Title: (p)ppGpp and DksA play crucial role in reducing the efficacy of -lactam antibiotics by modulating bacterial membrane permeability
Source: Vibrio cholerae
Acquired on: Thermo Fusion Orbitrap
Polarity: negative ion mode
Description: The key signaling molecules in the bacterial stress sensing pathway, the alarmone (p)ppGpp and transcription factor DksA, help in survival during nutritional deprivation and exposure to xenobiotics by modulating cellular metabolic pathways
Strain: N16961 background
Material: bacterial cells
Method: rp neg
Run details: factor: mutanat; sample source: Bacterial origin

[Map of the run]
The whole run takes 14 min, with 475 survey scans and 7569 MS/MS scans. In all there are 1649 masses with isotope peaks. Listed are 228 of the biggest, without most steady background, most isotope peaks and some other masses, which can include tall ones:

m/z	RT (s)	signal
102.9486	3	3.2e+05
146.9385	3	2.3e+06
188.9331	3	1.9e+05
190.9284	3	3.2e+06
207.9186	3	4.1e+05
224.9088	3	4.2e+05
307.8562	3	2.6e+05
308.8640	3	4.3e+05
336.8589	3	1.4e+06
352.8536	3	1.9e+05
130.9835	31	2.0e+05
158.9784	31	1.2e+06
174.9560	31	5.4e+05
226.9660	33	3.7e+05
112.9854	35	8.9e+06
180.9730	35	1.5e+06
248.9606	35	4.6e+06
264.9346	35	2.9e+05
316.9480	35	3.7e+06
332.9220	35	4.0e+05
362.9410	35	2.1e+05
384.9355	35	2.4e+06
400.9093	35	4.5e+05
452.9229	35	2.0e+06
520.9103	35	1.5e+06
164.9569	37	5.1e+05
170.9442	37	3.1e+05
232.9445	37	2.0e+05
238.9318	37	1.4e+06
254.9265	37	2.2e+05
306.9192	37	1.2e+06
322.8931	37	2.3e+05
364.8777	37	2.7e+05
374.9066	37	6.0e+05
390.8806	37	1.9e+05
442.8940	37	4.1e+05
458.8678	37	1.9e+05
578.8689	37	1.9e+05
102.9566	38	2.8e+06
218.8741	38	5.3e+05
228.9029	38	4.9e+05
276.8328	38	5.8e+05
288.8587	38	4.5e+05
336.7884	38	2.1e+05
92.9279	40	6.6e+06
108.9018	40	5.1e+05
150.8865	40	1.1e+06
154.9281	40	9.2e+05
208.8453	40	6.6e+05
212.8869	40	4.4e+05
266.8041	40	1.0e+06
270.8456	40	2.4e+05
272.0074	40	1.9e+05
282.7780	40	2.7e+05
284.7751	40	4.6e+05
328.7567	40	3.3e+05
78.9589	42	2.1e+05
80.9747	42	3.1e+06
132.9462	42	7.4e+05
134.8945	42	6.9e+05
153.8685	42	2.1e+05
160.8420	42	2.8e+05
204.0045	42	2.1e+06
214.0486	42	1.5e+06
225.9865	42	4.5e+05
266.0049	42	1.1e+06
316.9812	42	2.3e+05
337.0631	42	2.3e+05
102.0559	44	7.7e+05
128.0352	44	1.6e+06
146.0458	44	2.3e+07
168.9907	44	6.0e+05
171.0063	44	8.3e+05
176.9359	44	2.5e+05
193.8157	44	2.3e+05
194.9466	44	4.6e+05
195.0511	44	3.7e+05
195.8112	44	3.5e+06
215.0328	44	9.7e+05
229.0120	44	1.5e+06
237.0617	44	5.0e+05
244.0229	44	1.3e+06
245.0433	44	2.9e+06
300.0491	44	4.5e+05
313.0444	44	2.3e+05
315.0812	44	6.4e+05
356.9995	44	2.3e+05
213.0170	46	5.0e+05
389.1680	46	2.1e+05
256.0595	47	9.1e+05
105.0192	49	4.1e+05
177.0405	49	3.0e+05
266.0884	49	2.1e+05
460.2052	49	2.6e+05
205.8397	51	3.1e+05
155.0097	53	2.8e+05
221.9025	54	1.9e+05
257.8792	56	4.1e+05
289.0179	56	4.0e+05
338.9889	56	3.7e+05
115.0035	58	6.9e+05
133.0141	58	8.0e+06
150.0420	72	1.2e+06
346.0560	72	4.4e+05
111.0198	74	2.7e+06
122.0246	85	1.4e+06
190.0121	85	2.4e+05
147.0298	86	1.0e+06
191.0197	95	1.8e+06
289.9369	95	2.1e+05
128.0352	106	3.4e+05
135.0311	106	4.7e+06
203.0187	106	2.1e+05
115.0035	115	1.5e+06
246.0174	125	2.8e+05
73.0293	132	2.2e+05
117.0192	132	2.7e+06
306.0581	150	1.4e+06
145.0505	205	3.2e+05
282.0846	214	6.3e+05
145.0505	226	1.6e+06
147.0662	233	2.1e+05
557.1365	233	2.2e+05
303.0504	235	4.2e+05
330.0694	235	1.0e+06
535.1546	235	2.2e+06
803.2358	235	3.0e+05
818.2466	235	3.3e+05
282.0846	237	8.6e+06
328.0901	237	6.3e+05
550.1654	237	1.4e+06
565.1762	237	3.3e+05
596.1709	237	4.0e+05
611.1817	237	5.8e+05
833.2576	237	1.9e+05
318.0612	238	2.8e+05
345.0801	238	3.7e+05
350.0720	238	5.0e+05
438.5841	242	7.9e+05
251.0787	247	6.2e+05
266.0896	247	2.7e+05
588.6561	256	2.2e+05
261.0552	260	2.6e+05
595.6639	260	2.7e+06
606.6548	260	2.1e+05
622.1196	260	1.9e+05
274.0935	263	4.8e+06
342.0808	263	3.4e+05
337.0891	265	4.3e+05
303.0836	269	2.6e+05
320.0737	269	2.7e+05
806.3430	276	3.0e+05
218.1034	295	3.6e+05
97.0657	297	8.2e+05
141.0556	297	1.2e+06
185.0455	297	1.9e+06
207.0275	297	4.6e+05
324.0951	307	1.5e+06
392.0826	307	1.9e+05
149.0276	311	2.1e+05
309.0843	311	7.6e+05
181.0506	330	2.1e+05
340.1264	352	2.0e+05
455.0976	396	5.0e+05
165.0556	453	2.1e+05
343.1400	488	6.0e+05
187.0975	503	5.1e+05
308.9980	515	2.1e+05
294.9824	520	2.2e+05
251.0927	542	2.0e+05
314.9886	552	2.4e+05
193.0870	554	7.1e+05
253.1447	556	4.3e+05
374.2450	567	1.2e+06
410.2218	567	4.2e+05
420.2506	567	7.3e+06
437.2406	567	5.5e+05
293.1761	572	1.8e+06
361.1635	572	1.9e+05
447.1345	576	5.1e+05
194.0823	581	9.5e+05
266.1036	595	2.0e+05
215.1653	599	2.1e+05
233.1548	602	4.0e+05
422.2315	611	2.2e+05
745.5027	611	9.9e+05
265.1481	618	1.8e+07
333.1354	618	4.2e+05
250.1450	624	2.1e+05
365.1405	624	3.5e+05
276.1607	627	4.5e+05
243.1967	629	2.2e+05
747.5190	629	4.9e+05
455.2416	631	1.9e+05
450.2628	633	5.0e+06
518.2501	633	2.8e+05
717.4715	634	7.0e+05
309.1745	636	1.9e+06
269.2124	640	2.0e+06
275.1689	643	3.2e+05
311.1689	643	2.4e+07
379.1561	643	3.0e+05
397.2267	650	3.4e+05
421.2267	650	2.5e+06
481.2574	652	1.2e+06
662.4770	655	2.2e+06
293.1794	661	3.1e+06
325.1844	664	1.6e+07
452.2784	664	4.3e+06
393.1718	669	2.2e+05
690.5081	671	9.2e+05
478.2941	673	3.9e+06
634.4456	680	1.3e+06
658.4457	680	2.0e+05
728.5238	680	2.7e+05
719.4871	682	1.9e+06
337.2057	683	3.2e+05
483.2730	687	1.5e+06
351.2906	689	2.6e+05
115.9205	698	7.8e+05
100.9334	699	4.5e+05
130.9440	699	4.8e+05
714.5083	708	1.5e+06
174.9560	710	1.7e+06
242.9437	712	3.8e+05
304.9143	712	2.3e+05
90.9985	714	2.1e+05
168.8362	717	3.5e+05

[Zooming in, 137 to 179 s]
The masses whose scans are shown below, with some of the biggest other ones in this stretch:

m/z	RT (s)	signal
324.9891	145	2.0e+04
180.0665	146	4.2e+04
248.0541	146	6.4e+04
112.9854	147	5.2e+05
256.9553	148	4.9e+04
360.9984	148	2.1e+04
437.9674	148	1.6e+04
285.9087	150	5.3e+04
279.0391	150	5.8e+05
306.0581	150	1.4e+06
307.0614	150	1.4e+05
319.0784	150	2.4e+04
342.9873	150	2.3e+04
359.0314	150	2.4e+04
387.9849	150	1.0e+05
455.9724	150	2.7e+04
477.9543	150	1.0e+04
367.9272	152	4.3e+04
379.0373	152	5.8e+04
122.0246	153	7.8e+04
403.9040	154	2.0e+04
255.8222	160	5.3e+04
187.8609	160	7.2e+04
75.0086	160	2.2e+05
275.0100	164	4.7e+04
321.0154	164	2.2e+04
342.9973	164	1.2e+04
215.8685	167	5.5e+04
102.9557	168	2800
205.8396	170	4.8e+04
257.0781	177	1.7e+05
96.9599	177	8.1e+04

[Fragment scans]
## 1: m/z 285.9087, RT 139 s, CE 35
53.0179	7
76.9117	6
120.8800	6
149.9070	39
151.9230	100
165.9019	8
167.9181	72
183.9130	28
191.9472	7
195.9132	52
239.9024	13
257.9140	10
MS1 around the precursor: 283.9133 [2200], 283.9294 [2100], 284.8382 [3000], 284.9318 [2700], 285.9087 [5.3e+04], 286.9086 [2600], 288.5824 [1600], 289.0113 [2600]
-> Reads as inorganic or metal-containing ion. Estimated probability 0.80.

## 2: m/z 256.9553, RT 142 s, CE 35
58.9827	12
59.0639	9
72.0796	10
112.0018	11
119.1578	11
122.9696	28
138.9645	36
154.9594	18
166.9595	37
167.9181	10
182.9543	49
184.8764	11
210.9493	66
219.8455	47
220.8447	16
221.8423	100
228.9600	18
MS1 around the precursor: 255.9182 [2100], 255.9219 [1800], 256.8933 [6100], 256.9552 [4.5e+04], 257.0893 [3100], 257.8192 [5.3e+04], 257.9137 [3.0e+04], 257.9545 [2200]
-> Reads as inorganic or metal-containing ion. Estimated probability 0.80.

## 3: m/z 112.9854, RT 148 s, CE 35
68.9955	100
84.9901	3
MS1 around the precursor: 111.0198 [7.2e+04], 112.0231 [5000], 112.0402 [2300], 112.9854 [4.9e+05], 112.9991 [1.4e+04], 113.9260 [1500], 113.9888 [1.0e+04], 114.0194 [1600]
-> [M-H]- of C2HF3O2, probably Trifluoroacetic acid, O=C(O)C(F)(F)F. This scan alone may not settle the call. Estimated probability 0.76.
Fragment ions:
  68.9955: CF3-
Possible structures for C2HF3O2 [M-H]- (probability):
  Trifluoroacetic acid, O=C(O)C(F)(F)F (0.76)
  not listed (0.24)

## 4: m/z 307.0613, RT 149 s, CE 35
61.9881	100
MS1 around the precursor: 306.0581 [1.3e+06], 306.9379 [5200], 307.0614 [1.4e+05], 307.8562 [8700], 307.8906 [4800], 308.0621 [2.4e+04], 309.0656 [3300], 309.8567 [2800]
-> Formula candidates: C10H15N2O7S- 0.13. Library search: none.

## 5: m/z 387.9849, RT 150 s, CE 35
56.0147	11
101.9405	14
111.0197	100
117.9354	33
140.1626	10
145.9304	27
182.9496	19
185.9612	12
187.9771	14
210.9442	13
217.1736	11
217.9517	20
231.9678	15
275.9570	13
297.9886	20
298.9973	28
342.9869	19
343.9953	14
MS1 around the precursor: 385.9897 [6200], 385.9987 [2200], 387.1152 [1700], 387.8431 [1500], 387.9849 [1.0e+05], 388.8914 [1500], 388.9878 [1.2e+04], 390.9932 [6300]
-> Reads as inorganic or metal-containing ion. Estimated probability 0.80.

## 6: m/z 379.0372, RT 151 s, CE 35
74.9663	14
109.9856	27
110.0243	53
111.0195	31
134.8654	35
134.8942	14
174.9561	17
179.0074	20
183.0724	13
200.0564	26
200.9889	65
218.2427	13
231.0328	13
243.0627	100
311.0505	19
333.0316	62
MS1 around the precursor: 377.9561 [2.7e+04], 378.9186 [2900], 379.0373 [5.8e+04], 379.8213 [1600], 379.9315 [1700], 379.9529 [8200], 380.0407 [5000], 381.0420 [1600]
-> Losses from the precursor: CH2O2 to 333.0316. No formula scored well. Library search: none.

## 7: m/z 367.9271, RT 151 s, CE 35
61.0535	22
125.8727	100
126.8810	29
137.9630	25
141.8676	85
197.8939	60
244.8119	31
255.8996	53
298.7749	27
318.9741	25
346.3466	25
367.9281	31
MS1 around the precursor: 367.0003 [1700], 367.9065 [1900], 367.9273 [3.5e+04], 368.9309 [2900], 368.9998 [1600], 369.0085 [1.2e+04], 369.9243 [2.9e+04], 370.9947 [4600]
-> Reads as inorganic or metal-containing ion. Estimated probability 0.80.

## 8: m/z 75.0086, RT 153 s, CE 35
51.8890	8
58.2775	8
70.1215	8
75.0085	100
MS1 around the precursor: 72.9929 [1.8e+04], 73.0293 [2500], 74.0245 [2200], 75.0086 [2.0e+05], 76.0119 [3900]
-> Composition C2H3O3-; not identified further. This scan alone may not settle the call.

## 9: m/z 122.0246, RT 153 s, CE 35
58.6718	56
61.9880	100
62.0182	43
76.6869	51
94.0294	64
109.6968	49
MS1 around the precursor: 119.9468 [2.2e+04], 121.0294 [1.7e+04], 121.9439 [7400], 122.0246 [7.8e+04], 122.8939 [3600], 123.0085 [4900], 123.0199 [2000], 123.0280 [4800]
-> Tentative composition C6H4NO2-. This scan alone may not settle the call. Some main peaks are unassigned, so the spectrum may be mixed.

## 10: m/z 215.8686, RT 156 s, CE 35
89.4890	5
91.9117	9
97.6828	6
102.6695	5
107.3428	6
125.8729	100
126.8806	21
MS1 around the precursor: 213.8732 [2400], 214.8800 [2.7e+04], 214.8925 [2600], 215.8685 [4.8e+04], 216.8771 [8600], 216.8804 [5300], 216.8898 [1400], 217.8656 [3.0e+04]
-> Reads as inorganic or metal-containing ion. Estimated probability 0.80.

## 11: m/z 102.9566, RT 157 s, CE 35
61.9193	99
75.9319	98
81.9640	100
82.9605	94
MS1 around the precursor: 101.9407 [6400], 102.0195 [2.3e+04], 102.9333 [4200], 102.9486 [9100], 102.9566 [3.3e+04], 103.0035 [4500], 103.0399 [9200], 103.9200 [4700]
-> Reads as inorganic or metal-containing ion. Estimated probability 0.65.

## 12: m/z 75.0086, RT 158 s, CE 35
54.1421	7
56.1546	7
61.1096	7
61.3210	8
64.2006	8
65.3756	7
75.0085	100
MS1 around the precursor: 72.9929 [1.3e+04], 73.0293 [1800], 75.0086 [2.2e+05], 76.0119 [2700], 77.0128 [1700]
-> Composition C2H3O3-; not identified further. This scan alone may not settle the call.

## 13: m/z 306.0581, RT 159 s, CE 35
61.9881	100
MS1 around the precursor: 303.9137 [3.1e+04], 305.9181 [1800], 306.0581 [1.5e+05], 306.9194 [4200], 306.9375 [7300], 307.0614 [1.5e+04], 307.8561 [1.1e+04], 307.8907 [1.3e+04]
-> Formula candidates: C9H12N3O9- 0.86. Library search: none.

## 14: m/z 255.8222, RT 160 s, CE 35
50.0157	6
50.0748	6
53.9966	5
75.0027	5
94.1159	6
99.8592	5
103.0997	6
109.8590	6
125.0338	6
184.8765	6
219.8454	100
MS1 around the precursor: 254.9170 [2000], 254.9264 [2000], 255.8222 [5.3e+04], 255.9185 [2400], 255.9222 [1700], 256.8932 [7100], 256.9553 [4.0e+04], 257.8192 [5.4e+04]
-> Reads as inorganic or metal-containing ion. This scan alone may not settle the call. Estimated probability 0.78.

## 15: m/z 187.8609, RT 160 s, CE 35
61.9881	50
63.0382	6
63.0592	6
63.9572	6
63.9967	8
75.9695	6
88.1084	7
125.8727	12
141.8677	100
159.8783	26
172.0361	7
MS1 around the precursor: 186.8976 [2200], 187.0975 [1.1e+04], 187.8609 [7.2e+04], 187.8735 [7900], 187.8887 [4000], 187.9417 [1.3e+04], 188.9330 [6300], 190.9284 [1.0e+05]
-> Reads as inorganic or metal-containing ion. Estimated probability 0.80.

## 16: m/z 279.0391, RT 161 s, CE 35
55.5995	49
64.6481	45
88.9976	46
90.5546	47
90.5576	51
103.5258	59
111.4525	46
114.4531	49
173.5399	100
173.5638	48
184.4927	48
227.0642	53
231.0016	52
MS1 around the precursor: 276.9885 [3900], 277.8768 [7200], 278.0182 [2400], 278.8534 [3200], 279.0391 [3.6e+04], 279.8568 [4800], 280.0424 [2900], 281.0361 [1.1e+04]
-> Composition C9H12ClN2O6-; not identified further. This ion alone may not settle the call. Some main peaks are unassigned, so the spectrum may be mixed.

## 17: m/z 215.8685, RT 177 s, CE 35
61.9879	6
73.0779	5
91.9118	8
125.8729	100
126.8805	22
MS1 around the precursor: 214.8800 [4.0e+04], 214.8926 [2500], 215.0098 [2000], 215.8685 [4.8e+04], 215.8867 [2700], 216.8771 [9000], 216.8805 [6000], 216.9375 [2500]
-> Reads as inorganic or metal-containing ion. Estimated probability 0.80.

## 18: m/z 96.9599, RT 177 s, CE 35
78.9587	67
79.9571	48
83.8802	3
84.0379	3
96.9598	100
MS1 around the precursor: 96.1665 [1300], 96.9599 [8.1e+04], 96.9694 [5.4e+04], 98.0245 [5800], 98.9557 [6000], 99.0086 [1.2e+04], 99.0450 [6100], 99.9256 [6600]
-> Reads as inorganic or metal-containing ion. This scan alone may not settle the call. Estimated probability 0.78.

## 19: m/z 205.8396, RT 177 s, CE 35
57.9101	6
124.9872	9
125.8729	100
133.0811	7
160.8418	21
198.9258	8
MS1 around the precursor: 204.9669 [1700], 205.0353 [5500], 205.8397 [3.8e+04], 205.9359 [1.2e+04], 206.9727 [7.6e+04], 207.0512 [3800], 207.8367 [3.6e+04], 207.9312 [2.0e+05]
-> Reads as inorganic or metal-containing ion. Estimated probability 0.65.

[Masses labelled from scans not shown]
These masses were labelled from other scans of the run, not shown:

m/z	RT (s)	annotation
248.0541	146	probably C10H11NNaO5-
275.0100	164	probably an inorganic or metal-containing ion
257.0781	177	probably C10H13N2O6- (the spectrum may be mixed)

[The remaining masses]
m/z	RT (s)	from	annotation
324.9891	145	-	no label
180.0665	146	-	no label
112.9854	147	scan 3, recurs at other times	likely Trifluoroacetic acid, C2HF3O2 [M-H]-, usually a lab contaminant (perhaps background, or a peak's tail)
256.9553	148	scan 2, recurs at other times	probably an inorganic or metal-containing ion (perhaps background, or a peak's tail)
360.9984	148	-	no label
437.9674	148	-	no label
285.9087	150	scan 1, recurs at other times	probably an inorganic or metal-containing ion (perhaps background, or a peak's tail)
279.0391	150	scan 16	probably C9H12ClN2O6- (the spectrum may be mixed)
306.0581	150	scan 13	no label
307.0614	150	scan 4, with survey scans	probably an isotope peak of 306.0581
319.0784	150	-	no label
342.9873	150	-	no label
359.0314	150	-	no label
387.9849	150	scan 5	probably an inorganic or metal-containing ion
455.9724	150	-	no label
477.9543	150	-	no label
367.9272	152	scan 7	probably an inorganic or metal-containing ion
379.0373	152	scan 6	no label
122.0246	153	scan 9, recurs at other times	tentatively C6H4NO2- (the spectrum may be mixed) (perhaps background, or a peak's tail)
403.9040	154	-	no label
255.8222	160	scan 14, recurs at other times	probably an inorganic or metal-containing ion (perhaps background, or a peak's tail)
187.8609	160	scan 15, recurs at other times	probably an inorganic or metal-containing ion (perhaps background, or a peak's tail)
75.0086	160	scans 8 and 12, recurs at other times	probably C2H3O3- (perhaps background, or a peak's tail)
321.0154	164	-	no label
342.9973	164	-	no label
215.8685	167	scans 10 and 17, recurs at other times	probably an inorganic or metal-containing ion (perhaps background, or a peak's tail)
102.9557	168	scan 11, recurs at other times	probably an inorganic or metal-containing ion (perhaps background, or a peak's tail)
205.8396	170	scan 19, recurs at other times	probably an inorganic or metal-containing ion (perhaps background, or a peak's tail)
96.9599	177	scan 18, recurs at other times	probably an inorganic or metal-containing ion (perhaps background, or a peak's tail)